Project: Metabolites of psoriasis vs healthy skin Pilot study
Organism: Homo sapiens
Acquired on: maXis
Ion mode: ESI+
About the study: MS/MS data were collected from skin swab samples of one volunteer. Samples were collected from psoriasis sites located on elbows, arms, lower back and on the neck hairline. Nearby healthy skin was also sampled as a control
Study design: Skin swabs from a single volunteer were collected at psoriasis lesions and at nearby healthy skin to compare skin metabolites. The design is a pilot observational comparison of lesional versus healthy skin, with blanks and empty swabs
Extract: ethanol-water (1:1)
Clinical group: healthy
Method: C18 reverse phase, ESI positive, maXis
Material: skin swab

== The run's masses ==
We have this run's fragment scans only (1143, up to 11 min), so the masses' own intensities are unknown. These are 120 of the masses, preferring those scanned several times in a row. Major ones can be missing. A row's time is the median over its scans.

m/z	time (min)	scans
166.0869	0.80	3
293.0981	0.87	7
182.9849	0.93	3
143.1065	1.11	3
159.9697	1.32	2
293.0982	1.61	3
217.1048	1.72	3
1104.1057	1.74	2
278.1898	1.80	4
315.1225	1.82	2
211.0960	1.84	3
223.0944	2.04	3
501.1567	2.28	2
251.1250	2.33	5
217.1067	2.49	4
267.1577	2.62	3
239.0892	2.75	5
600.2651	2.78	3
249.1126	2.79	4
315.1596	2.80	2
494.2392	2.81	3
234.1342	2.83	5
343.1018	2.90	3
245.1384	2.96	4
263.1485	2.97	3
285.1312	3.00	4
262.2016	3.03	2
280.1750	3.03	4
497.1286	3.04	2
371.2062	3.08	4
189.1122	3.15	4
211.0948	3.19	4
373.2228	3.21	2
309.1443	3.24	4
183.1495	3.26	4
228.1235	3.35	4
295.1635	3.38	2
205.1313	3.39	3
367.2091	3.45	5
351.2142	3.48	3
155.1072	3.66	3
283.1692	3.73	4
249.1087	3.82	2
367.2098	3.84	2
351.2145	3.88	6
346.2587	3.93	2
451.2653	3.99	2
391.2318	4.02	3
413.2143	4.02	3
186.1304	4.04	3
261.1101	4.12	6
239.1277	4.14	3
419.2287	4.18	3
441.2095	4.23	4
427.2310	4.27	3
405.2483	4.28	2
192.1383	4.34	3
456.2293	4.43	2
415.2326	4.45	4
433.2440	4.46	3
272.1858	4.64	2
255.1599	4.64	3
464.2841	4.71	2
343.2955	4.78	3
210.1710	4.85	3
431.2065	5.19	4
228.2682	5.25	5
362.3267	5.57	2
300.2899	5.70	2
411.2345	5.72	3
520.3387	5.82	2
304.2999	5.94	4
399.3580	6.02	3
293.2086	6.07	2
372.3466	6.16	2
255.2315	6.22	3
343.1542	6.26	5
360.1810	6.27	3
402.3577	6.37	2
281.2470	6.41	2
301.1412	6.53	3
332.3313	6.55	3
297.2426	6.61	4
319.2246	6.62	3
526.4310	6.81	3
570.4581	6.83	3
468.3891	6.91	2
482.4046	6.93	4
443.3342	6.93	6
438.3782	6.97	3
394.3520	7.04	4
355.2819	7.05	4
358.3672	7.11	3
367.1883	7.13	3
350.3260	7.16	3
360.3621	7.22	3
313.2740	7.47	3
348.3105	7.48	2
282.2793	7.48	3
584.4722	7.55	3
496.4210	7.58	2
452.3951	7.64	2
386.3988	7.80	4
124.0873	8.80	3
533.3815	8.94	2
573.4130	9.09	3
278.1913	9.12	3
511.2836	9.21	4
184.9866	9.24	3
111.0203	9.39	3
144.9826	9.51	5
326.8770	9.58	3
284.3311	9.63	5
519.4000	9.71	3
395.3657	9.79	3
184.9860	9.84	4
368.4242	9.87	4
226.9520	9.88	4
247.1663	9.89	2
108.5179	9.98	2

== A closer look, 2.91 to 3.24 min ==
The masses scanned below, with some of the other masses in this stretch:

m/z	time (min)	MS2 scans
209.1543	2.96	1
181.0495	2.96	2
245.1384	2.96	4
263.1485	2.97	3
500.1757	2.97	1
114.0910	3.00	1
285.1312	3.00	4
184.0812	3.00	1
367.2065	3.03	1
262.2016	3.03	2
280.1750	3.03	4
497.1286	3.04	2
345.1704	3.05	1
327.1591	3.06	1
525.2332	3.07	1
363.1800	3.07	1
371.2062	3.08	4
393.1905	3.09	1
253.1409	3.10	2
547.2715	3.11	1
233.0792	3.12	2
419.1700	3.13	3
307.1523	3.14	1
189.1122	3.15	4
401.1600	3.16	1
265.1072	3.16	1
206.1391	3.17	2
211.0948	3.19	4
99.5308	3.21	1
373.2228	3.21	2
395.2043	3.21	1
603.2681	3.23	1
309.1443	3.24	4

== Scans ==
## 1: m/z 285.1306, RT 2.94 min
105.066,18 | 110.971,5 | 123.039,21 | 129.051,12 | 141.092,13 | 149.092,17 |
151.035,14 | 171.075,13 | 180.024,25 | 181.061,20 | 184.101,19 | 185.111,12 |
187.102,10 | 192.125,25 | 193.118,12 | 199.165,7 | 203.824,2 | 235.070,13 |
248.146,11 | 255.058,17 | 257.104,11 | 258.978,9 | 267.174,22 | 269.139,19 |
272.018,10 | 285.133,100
Neutral losses: C6H12O6 to 105.066. Fragments with one fitting formula: 149.092 C5H13N2O3+, 105.066 C3H9N2O2+.

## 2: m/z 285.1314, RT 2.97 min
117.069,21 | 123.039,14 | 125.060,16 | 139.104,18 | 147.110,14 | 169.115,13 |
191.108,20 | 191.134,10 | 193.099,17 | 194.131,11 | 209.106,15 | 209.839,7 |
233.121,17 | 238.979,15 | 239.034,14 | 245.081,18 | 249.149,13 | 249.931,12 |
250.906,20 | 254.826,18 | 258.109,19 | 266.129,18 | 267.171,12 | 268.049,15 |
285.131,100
Best ion formula, uncertain: C12H22NaO6+. This ion alone may not settle the call. Much of the strong signal is not assigned to this ion.

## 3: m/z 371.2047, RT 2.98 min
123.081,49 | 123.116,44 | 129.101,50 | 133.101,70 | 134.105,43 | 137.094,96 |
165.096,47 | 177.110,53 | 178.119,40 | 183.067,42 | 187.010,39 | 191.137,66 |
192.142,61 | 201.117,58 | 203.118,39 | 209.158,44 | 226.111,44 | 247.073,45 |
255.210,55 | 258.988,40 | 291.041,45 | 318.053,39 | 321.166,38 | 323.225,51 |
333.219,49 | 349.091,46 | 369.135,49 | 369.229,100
Fragments with one fitting formula: 133.101 C10H13+, 123.081 C8H11O+.

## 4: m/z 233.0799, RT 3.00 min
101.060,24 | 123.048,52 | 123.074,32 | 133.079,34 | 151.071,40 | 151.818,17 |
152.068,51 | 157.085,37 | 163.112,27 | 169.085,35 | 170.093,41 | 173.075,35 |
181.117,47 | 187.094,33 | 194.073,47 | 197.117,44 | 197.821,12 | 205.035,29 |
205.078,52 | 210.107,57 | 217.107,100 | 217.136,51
Fragments with one fitting formula: 101.060 C5H9O2+.

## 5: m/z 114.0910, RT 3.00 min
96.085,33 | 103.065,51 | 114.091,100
Best ion formula, uncertain: C6H12NO+. This scan alone may not settle the call.

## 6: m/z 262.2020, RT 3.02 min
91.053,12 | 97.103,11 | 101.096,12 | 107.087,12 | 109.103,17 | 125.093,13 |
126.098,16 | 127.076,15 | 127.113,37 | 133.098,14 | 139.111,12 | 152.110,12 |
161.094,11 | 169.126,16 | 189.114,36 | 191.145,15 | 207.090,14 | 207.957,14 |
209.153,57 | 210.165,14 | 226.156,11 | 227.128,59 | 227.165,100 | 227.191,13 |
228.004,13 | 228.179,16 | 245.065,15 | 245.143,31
Best ion formula, uncertain: C13H28NO4+. Much of the strong signal is not assigned to this ion.

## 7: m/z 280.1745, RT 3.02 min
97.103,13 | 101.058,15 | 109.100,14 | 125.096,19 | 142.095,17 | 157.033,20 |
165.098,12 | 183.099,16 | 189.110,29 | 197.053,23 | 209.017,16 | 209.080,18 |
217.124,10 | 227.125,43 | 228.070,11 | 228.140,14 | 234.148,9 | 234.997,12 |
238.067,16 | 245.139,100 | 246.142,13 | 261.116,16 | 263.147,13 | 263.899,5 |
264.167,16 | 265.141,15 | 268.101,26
Ion formula C12H26NO6+; adduct and structure open. This scan alone may not settle the call. Much of the strong signal is not assigned to this ion.

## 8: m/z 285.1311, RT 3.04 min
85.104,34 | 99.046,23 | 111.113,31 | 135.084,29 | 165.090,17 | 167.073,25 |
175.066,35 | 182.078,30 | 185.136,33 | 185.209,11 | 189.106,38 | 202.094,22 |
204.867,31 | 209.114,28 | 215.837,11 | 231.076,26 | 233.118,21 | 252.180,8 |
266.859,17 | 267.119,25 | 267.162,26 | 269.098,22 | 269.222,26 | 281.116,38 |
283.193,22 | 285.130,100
Ion formula C12H22NaO6+; adduct and structure open. This ion alone may not settle the call. Much of the strong signal is not assigned to this ion.

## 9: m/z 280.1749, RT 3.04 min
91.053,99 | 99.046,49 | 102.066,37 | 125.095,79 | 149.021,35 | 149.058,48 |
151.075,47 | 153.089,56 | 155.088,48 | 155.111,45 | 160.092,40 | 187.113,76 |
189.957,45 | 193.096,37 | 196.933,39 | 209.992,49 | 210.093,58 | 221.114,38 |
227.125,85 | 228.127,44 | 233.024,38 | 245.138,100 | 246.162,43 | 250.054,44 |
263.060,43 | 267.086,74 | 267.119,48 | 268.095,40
Ion formula C12H26NO6+; adduct and structure open. This scan alone may not settle the call. Much of the strong signal is not assigned to this ion.

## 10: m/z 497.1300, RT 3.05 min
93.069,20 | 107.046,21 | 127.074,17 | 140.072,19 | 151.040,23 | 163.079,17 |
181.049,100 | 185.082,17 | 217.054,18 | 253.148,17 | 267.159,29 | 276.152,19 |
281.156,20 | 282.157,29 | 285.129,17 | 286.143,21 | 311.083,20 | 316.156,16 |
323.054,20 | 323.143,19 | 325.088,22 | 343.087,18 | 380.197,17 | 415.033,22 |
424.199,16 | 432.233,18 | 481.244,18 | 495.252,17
Best ion formula, uncertain: C22H25O13+. This scan alone may not settle the call.

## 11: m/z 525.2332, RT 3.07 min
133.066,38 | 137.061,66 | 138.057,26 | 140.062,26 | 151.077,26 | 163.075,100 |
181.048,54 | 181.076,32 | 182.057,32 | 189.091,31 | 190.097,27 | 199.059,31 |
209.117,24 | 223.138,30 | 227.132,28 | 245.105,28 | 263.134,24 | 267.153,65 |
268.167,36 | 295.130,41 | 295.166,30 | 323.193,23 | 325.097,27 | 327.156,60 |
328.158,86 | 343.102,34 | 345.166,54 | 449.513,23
Best ion formula, uncertain: C26H37O11+. This ion alone may not settle the call. Much of the strong signal is not assigned to this ion.

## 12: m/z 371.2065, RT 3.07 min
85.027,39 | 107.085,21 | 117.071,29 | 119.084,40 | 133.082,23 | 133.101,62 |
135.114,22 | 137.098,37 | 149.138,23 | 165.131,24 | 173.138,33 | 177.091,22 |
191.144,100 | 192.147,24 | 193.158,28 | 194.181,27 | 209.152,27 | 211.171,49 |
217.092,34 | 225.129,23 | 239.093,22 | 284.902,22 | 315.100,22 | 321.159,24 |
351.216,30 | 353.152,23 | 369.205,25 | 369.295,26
Ion formula C19H31O7+; adduct and structure open. Much of the strong signal is not assigned to this ion.

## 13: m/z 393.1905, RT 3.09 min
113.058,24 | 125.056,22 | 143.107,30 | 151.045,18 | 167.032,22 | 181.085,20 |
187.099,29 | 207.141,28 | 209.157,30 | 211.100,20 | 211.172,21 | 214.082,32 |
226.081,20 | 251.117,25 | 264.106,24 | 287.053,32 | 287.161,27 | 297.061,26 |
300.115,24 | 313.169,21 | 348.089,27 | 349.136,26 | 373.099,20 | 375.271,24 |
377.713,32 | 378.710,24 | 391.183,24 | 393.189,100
Best ion formula, uncertain: C19H30NaO7+. This ion alone may not settle the call. Much of the strong signal is not assigned to this ion.

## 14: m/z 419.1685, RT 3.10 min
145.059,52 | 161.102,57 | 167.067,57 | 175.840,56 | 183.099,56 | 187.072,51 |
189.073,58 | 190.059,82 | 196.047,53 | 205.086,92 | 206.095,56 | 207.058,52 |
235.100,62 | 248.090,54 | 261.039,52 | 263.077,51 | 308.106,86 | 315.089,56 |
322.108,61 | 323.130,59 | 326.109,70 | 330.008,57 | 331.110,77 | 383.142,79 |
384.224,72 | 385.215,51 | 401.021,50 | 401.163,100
Best ion formula, uncertain: C22H27O8+. This scan alone may not settle the call. Much of the strong signal is not assigned to this ion.

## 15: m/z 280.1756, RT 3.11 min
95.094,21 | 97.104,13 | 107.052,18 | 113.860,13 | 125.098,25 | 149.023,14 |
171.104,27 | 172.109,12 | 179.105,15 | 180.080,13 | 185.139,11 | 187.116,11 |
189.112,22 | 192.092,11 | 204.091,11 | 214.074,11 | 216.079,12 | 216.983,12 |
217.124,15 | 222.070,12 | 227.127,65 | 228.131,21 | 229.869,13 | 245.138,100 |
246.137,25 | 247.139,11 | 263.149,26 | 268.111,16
Ion formula C12H26NO6+; adduct and structure open. Much of the strong signal is not assigned to this ion.

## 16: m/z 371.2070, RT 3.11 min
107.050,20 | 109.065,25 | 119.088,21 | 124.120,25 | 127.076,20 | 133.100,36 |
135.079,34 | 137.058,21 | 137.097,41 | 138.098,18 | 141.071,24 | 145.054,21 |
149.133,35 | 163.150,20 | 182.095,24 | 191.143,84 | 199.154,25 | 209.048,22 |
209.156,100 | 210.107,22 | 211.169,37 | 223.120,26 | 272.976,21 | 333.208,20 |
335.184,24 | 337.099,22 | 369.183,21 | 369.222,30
Ion formula C19H31O7+; adduct and structure open. Much of the strong signal is not assigned to this ion.

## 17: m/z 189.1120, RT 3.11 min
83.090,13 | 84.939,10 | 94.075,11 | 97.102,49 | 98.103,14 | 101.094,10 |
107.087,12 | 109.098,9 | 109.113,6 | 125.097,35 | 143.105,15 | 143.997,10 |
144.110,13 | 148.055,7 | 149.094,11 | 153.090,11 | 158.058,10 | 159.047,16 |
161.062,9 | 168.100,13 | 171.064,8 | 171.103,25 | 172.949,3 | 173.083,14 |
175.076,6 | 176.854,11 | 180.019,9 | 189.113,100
Likely formula C9H16O4 ([M+H]+, ion C9H17O4+).

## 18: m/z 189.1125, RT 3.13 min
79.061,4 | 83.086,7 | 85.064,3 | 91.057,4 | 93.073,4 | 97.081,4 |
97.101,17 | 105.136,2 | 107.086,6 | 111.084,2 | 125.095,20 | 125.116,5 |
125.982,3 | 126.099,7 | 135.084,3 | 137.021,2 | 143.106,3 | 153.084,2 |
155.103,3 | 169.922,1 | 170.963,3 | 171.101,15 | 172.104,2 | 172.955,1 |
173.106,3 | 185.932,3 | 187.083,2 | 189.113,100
Likely formula C9H16O4 ([M+H]+, ion C9H17O4+). This scan alone may not settle the call.
Peak formulas, by exact mass: 83.086: C6H11+ (loss of C3H6O4) | 97.101: C7H13+ (loss of C2H4O4) | 107.086: C8H11+ | 125.095: C8H13O+ (loss of CH2O2 + H2O) | 143.106: C8H15O2+ (loss of CH2O2) | 171.101: C9H15O3+ (loss of H2O) | 189.113: C9H17O4+ (precursor)
Structure candidates for C9H16O4 [M+H]+, most likely first: Azelaic acid, O=C(O)CCCCCCCC(=O)O: 36% | something else: 64%

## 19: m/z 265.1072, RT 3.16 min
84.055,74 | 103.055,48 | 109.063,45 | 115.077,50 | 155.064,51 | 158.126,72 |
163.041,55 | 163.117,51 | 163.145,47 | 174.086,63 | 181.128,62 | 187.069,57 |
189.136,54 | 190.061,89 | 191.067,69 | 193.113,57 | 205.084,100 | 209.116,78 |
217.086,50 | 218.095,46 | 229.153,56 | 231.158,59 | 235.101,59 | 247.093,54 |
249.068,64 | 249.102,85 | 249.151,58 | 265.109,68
Best ion formula, uncertain: C14H17O5+. Much of the strong signal is not assigned to this ion.

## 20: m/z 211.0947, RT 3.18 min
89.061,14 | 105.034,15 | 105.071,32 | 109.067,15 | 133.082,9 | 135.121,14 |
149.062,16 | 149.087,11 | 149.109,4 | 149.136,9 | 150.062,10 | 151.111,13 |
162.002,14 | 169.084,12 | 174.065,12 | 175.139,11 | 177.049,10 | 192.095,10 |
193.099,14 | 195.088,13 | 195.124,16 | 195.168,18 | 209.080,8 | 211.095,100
Appears at about the same time as scan 17, and the two masses fit one molecule, C9H16O4, as [M+H]+ there and [M+Na]+ here. The ion is then C9H16NaO4+.

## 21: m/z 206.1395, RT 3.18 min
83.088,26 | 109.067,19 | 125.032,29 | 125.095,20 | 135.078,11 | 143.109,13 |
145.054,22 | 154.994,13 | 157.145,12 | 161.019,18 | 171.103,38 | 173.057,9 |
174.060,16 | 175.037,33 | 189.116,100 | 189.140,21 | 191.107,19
Elutes with scan 17, and the two masses fit one molecule, C9H16O4, as [M+H]+ there and [M+NH4]+ here. That would make the ion C9H20NO4+.

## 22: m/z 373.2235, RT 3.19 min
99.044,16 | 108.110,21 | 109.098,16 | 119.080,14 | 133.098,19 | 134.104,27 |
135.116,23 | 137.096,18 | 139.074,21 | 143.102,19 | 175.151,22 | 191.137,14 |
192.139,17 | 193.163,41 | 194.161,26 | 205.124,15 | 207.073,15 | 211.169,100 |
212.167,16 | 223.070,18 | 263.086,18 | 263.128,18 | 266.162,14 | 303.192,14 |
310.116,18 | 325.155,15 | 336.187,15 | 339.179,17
Ion formula C19H33O7+; adduct and structure open. This scan alone may not settle the call. Much of the strong signal is not assigned to this ion.

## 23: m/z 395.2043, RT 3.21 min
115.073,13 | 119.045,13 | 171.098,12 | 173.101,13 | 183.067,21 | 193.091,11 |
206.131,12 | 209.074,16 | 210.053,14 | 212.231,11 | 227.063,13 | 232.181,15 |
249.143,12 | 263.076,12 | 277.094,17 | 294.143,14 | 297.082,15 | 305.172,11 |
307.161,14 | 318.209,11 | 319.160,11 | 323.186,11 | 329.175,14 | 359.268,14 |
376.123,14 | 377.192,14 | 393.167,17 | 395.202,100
Ion formula C19H32NaO7+; adduct and structure open. This ion alone may not settle the call.

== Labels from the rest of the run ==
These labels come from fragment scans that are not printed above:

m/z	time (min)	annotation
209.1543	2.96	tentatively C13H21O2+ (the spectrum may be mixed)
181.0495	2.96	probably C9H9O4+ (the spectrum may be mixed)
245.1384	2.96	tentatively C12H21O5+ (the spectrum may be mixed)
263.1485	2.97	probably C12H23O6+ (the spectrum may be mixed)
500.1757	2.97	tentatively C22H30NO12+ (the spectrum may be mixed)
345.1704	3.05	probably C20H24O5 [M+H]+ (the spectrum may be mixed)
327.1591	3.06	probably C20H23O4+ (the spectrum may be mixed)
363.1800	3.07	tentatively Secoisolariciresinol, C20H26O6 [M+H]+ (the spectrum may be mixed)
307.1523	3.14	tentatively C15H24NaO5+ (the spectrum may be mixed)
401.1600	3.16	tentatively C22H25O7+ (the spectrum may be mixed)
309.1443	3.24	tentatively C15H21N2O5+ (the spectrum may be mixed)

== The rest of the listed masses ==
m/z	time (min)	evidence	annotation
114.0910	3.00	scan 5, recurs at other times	tentatively C6H12NO+ (perhaps background, or a peak's tail)
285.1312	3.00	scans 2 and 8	tentatively C12H22NaO6+ (the spectrum may be mixed)
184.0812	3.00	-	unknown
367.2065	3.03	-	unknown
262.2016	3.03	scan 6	tentatively C13H28NO4+ (the spectrum may be mixed)
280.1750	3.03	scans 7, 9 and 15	probably C12H26NO6+ (the spectrum may be mixed)
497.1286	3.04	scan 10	tentatively C22H25O13+
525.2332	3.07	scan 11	tentatively C26H37O11+ (the spectrum may be mixed)
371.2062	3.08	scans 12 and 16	probably C19H31O7+ (the spectrum may be mixed)
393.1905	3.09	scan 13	tentatively C19H30NaO7+ (the spectrum may be mixed)
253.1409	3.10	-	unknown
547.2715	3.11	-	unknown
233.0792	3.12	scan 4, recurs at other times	unknown (perhaps background, or a peak's tail)
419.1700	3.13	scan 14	tentatively C22H27O8+ (the spectrum may be mixed)
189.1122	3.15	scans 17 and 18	probably C9H16O4 [M+H]+
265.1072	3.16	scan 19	tentatively C14H17O5+ (the spectrum may be mixed)
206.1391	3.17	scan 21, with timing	probably [M+NH4]+ of the molecule that gives 189.1122 (C9H16O4)
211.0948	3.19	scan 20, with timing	probably [M+Na]+ of the molecule that gives 189.1122 (C9H16O4)
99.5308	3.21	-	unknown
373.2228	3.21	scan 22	probably C19H33O7+ (the spectrum may be mixed)
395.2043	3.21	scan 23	probably C19H32NaO7+
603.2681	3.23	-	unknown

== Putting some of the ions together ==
- At 3.15 min, 3 masses probably come from one molecule, C9H16O4: 189.1122 [M+H]+, 211.0948 [M+Na]+ and 206.1391 [M+NH4]+.